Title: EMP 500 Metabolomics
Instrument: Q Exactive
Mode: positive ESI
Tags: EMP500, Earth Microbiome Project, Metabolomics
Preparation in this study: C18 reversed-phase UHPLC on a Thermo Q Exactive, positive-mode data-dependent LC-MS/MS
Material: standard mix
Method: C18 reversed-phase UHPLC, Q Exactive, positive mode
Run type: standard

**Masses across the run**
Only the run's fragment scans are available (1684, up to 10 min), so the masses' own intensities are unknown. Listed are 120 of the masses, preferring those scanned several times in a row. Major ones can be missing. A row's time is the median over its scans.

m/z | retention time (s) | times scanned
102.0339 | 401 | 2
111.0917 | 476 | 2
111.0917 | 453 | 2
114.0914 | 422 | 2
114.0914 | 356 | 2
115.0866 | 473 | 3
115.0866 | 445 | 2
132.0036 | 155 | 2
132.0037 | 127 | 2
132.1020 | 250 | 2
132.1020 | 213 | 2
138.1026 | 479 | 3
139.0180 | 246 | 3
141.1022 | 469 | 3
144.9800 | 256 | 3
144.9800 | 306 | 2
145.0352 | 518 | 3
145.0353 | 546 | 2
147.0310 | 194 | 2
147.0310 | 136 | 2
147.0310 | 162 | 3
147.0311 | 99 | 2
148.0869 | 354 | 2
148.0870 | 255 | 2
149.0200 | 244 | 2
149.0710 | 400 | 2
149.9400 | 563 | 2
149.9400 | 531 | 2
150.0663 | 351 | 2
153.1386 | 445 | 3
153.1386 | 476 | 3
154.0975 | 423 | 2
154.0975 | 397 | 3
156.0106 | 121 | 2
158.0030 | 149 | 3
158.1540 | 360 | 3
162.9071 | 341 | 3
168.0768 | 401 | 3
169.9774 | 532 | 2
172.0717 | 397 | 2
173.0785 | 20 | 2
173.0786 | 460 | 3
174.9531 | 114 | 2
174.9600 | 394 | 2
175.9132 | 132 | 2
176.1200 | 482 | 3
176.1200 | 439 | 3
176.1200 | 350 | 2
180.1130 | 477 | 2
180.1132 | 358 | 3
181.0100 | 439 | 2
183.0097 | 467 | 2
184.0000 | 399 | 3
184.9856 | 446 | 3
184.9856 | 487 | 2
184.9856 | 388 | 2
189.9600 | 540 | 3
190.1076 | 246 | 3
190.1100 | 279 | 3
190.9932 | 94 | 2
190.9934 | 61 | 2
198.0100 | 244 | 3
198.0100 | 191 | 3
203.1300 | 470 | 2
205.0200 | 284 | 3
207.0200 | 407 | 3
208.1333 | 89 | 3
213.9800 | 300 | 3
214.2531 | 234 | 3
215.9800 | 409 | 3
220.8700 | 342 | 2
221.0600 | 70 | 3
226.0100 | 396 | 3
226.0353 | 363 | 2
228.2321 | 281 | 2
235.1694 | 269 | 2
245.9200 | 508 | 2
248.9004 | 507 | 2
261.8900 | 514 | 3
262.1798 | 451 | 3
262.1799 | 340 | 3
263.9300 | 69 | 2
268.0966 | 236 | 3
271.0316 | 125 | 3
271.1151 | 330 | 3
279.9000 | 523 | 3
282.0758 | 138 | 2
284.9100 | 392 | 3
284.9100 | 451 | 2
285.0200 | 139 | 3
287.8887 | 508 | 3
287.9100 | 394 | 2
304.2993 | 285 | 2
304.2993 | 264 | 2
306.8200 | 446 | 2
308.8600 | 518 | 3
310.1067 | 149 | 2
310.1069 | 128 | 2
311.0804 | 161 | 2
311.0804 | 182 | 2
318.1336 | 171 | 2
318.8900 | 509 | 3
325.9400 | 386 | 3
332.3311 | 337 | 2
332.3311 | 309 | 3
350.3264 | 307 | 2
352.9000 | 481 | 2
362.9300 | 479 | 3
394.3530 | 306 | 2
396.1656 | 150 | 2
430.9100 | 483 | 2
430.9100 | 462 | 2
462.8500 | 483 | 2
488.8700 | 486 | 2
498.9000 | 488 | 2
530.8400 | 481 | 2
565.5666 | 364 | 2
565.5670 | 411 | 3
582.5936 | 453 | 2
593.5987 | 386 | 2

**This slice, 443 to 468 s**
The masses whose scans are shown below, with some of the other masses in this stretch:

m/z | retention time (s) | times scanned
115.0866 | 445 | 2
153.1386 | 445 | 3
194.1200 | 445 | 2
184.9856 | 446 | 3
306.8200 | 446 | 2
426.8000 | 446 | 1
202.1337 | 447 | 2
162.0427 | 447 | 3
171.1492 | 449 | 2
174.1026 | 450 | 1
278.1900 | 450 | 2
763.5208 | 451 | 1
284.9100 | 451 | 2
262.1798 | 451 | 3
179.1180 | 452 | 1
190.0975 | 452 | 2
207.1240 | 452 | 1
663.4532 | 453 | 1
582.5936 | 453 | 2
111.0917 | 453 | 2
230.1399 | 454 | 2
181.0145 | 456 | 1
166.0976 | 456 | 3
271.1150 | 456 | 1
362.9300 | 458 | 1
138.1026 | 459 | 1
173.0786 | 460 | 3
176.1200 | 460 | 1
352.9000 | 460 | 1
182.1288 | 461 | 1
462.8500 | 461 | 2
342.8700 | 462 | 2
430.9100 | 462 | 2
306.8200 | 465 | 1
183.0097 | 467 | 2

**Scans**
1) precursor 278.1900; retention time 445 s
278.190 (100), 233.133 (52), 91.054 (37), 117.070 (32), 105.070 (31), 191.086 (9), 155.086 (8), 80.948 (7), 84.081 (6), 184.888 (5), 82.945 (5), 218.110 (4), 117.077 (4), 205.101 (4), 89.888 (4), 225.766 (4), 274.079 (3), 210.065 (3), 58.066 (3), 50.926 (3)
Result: Ion formula C20H24N+; adduct and structure open.
Fragment ions:
  m/z 58.066 C3H8N+
  m/z 84.081 C5H10N+
  m/z 91.054 C7H7+
  m/z 105.070 C8H9+
  m/z 117.070 C9H9+
  m/z 155.086 C12H11+
  m/z 191.086 C15H11+ loss of C5H13N
  m/z 205.101 C16H13+ loss of C4H11N
  m/z 233.133 C18H17+ loss of C2H7N
  m/z 278.190 C20H24N+ (precursor)

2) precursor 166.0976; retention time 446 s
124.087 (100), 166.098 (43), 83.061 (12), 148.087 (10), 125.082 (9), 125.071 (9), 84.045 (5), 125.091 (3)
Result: Ion C8H12N3O+, likely [M+H]+ of C8H11N3O; structure open.
Possible structures for C8H11N3O [M+H]+ (probability):
  N-(2,5-dimethylpyrimidin-4-yl)acetamide, CC(=O)Nc1nc(C)ncc1C (in silico) 0.09
  CC(=O)Nc1cnc(C)nc1C (in silico) 0.04
  CC(=O)Nc1nc(C)cnc1C (in silico) 0.04
  not listed 0.83
Fragment ions:
  m/z 83.061 C4H7N2+ loss of C4H5NO
  m/z 84.045 C4H6NO+ loss of C4H6N2
  m/z 124.087 C6H10N3+ loss of C2H2O
  m/z 125.071 C6H9N2O+ loss of C2H3N
  m/z 148.087 C8H10N3+ loss of H2O
  m/z 166.098 C8H12N3O+ (precursor)

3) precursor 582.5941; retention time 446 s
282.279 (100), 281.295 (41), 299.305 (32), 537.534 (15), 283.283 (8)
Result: Tentatively N-[2-(hexadecanoylamino)ethyl]octadecanamide, CCCCCCCCCCCCCCCCCC(=O)NCCNC(=O)CCCCCCCCCCCCCCC or a related isomer (C36H72N2O2, [M+NH4]+).
Possible structures for C36H72N2O2 [M+NH4]+ (probability):
  N-[2-(hexadecanoylamino)ethyl]octadecanamide, CCCCCCCCCCCCCCCCCC(=O)NCCNC(=O)CCCCCCCCCCCCCCC 0.38
  not listed 0.62
Fragment ions:
  m/z 281.295 C18H37N2+
  m/z 282.279 C18H36NO+

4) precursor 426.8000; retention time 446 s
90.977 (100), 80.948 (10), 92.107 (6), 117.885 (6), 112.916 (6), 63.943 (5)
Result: Reads as inorganic or metal-containing ion.

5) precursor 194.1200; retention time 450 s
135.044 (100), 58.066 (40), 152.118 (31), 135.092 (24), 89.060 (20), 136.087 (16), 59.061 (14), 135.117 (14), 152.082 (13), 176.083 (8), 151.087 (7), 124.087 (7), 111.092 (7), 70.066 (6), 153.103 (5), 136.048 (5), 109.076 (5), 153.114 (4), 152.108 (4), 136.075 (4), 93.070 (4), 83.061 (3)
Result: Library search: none. No confident formula. Fragments with one fitting formula: 135.117 C10H15+, 89.060 C4H9O2+, 58.066 C3H8N+. Commonly read as 89.060 (polyethylene glycol unit), though other structures fit.

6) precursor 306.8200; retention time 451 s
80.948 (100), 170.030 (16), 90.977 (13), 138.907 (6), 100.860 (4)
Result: Reads as inorganic or metal-containing ion.

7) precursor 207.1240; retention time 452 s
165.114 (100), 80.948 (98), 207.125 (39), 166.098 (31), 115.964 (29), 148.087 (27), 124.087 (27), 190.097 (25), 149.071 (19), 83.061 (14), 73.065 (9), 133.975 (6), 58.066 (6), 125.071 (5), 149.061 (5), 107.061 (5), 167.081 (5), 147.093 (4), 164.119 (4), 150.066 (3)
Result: Ion formula C10H15N4O+; adduct and structure open.
Fragment ions:
  m/z 58.066 C3H8N+
  m/z 73.065 C4H9O+
  m/z 83.061 C4H7N2+
  m/z 107.061 C6H7N2+
  m/z 124.087 C6H10N3+ loss of C4H5NO
  m/z 125.071 C6H9N2O+ loss of C4H6N2
  m/z 148.087 C8H10N3+ loss of C2H5NO
  m/z 149.071 C8H9N2O+ loss of C2H6N2
  m/z 165.114 C8H13N4+ loss of C2H2O
  m/z 166.098 C8H12N3O+ loss of C2H3N
  m/z 190.097 C10H12N3O+ loss of NH3
  m/z 207.125 C10H15N4O+ (precursor)

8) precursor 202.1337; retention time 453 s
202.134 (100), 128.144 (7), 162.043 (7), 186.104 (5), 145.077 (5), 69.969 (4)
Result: Best ion formula, uncertain: C12H16N3+. This scan alone may not settle the call.

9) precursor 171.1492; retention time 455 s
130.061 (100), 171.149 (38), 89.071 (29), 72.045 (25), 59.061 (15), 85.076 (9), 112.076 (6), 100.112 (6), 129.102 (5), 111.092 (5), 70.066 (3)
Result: Ion C9H19N2O+, likely [M+H]+ of C9H18N2O; structure open.

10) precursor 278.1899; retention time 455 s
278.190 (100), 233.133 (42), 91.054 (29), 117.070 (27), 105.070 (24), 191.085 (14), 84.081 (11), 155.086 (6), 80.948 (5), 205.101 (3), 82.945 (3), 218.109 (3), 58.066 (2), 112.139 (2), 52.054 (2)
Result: [M+H]+ of Amitriptyline (C20H23N); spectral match. CN(C)CCC=C1c2ccccc2CCc2ccccc21. Belongs to Benzenoids > Dibenzocycloheptenes.
Fragment ions:
  m/z 58.066 C3H8N+ dimethyliminium
  m/z 84.081 C5H10N+
  m/z 91.054 C7H7+ benzyl/tropylium
  m/z 105.070 C8H9+
  m/z 117.070 C9H9+
  m/z 155.086 C12H11+
  m/z 191.085 C15H11+ loss of C5H13N
  m/z 233.133 C18H17+ loss of C2H7N
  m/z 278.190 C20H24N+ (precursor)

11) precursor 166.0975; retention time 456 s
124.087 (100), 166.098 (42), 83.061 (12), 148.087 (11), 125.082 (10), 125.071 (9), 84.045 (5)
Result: Ion formula C8H12N3O+; adduct and structure open.
Fragment ions:
  m/z 83.061 C4H7N2+ loss of C4H5NO
  m/z 84.045 C4H6NO+ loss of C4H6N2
  m/z 124.087 C6H10N3+ loss of C2H2O
  m/z 125.071 C6H9N2O+ loss of C2H3N
  m/z 148.087 C8H10N3+ loss of H2O
  m/z 166.098 C8H12N3O+ (precursor)

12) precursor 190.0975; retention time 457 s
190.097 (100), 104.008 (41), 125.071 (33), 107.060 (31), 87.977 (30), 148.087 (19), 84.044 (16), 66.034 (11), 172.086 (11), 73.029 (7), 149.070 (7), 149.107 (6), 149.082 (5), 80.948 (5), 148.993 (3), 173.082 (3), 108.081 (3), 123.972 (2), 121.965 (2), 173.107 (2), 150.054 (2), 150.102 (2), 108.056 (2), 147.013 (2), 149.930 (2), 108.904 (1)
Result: Best ion formula, uncertain: C10H12N3O+.
Possible structures for C10H11N3O [M+H]+ (probability):
  Cc1cc(C)n2c(=O)cc(C)nc2n1 (in silico) 0.11
  not listed 0.89
Fragment ions:
  m/z 66.034 C4H4N+
  m/z 84.044 C4H6NO+
  m/z 107.060 C6H7N2+ loss of C4H5NO
  m/z 108.056 C5H6N3+ loss of C5H6O
  m/z 108.081 C7H10N+ loss of C3H2N2O
  m/z 125.071 C6H9N2O+ loss of C4H3N
  m/z 148.087 C8H10N3+ loss of C2H2O
  m/z 149.070 C8H9N2O+ loss of C2H3N
  m/z 172.086 C10H10N3+ loss of H2O
  m/z 190.097 C10H12N3O+ (precursor)

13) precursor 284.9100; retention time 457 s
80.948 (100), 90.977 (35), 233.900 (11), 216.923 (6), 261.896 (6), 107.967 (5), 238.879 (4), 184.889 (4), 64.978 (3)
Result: Reads as inorganic or metal-containing ion.

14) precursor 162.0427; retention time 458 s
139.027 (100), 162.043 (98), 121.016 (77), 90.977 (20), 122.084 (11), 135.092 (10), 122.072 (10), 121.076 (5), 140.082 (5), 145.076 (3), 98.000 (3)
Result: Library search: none. No confident formula.

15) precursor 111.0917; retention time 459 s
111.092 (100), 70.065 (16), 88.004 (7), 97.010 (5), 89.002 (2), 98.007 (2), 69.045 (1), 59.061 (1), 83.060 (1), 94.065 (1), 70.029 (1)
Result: Ion formula C6H11N2+; adduct and structure open.
Fragment ions:
  m/z 59.061 C2H7N2+ loss of C4H4
  m/z 69.045 C3H5N2+ loss of C3H6
  m/z 70.065 C4H8N+ loss of C2H3N
  m/z 83.060 C4H7N2+ loss of C2H4
  m/z 111.092 C6H11N2+ (precursor)

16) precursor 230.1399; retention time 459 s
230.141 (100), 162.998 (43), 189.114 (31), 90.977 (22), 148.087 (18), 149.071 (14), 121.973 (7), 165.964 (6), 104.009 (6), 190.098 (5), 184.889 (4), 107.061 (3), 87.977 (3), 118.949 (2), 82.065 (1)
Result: Best ion formula, uncertain: C12H16N5+. This scan alone may not settle the call.

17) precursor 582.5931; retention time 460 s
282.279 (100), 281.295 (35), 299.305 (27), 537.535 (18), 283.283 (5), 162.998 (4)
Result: Tentatively N-[2-(hexadecanoylamino)ethyl]octadecanamide, CCCCCCCCCCCCCCCCCC(=O)NCCNC(=O)CCCCCCCCCCCCCCC or a related isomer (C36H72N2O2, [M+NH4]+).
Possible structures for C36H72N2O2 [M+NH4]+ (probability):
  N-[2-(hexadecanoylamino)ethyl]octadecanamide, CCCCCCCCCCCCCCCCCC(=O)NCCNC(=O)CCCCCCCCCCCCCCC 0.41
  not listed 0.59
Fragment ions:
  m/z 281.295 C18H37N2+
  m/z 282.279 C18H36NO+
  m/z 537.535 C34H69N2O2+ loss of C2H7N

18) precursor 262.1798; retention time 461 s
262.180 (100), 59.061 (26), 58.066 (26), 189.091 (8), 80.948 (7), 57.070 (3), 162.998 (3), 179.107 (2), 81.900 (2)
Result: Ion formula C16H24NO2+; adduct and structure open. This scan alone may not settle the call.
Fragment ions:
  m/z 57.070 C4H9+
  m/z 58.066 C3H8N+
  m/z 179.107 C11H15O2+ loss of C5H9N
  m/z 189.091 C12H13O2+ loss of C4H11N
  m/z 262.180 C16H24NO2+ (precursor)

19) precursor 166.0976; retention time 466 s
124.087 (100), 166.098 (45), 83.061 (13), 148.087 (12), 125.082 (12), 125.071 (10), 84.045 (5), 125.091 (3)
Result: Ion formula C8H12N3O+; adduct and structure open.
Fragment ions:
  m/z 83.061 C4H7N2+ loss of C4H5NO
  m/z 84.045 C4H6NO+ loss of C4H6N2
  m/z 124.087 C6H10N3+ loss of C2H2O
  m/z 125.071 C6H9N2O+ loss of C2H3N
  m/z 148.087 C8H10N3+ loss of H2O
  m/z 166.098 C8H12N3O+ (precursor)

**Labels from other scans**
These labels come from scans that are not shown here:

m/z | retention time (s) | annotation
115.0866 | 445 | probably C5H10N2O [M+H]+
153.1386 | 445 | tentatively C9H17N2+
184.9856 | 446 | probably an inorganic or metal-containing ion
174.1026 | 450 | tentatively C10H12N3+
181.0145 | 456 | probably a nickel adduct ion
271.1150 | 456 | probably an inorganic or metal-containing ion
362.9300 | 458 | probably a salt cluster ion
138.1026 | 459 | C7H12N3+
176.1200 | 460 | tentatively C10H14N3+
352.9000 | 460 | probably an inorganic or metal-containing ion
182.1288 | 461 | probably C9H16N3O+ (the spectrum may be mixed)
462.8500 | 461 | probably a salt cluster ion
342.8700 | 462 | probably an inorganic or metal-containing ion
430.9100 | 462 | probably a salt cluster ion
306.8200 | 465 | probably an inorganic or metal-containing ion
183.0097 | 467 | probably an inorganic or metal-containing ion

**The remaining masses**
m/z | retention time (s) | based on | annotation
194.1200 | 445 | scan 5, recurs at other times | unknown (perhaps background, or a peak's tail)
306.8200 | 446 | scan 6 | probably an inorganic or metal-containing ion
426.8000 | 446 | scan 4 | probably an inorganic or metal-containing ion
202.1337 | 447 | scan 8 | tentatively C12H16N3+
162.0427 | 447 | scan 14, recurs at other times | unknown (perhaps background, or a peak's tail)
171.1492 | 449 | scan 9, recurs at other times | probably C9H18N2O [M+H]+ (perhaps background, or a peak's tail)
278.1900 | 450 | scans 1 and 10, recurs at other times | putatively Amitriptyline, C20H23N [M+H]+ (perhaps background, or a peak's tail)
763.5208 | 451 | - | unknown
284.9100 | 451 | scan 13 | probably an inorganic or metal-containing ion
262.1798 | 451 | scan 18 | probably C16H24NO2+
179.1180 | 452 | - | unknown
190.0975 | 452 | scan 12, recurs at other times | tentatively C10H12N3O+ (perhaps background, or a peak's tail)
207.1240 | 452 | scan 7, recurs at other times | C10H15N4O+ (perhaps background, or a peak's tail)
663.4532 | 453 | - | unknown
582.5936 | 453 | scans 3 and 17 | tentatively N-[2-(hexadecanoylamino)ethyl]octadecanamide or an isomer, C36H72N2O2 [M+NH4]+, usually a lab contaminant
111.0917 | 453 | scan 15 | C6H11N2+
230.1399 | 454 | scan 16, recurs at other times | tentatively C12H16N5+ (perhaps background, or a peak's tail)
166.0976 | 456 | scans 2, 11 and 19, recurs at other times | probably C8H11N3O [M+H]+ (perhaps background, or a peak's tail)
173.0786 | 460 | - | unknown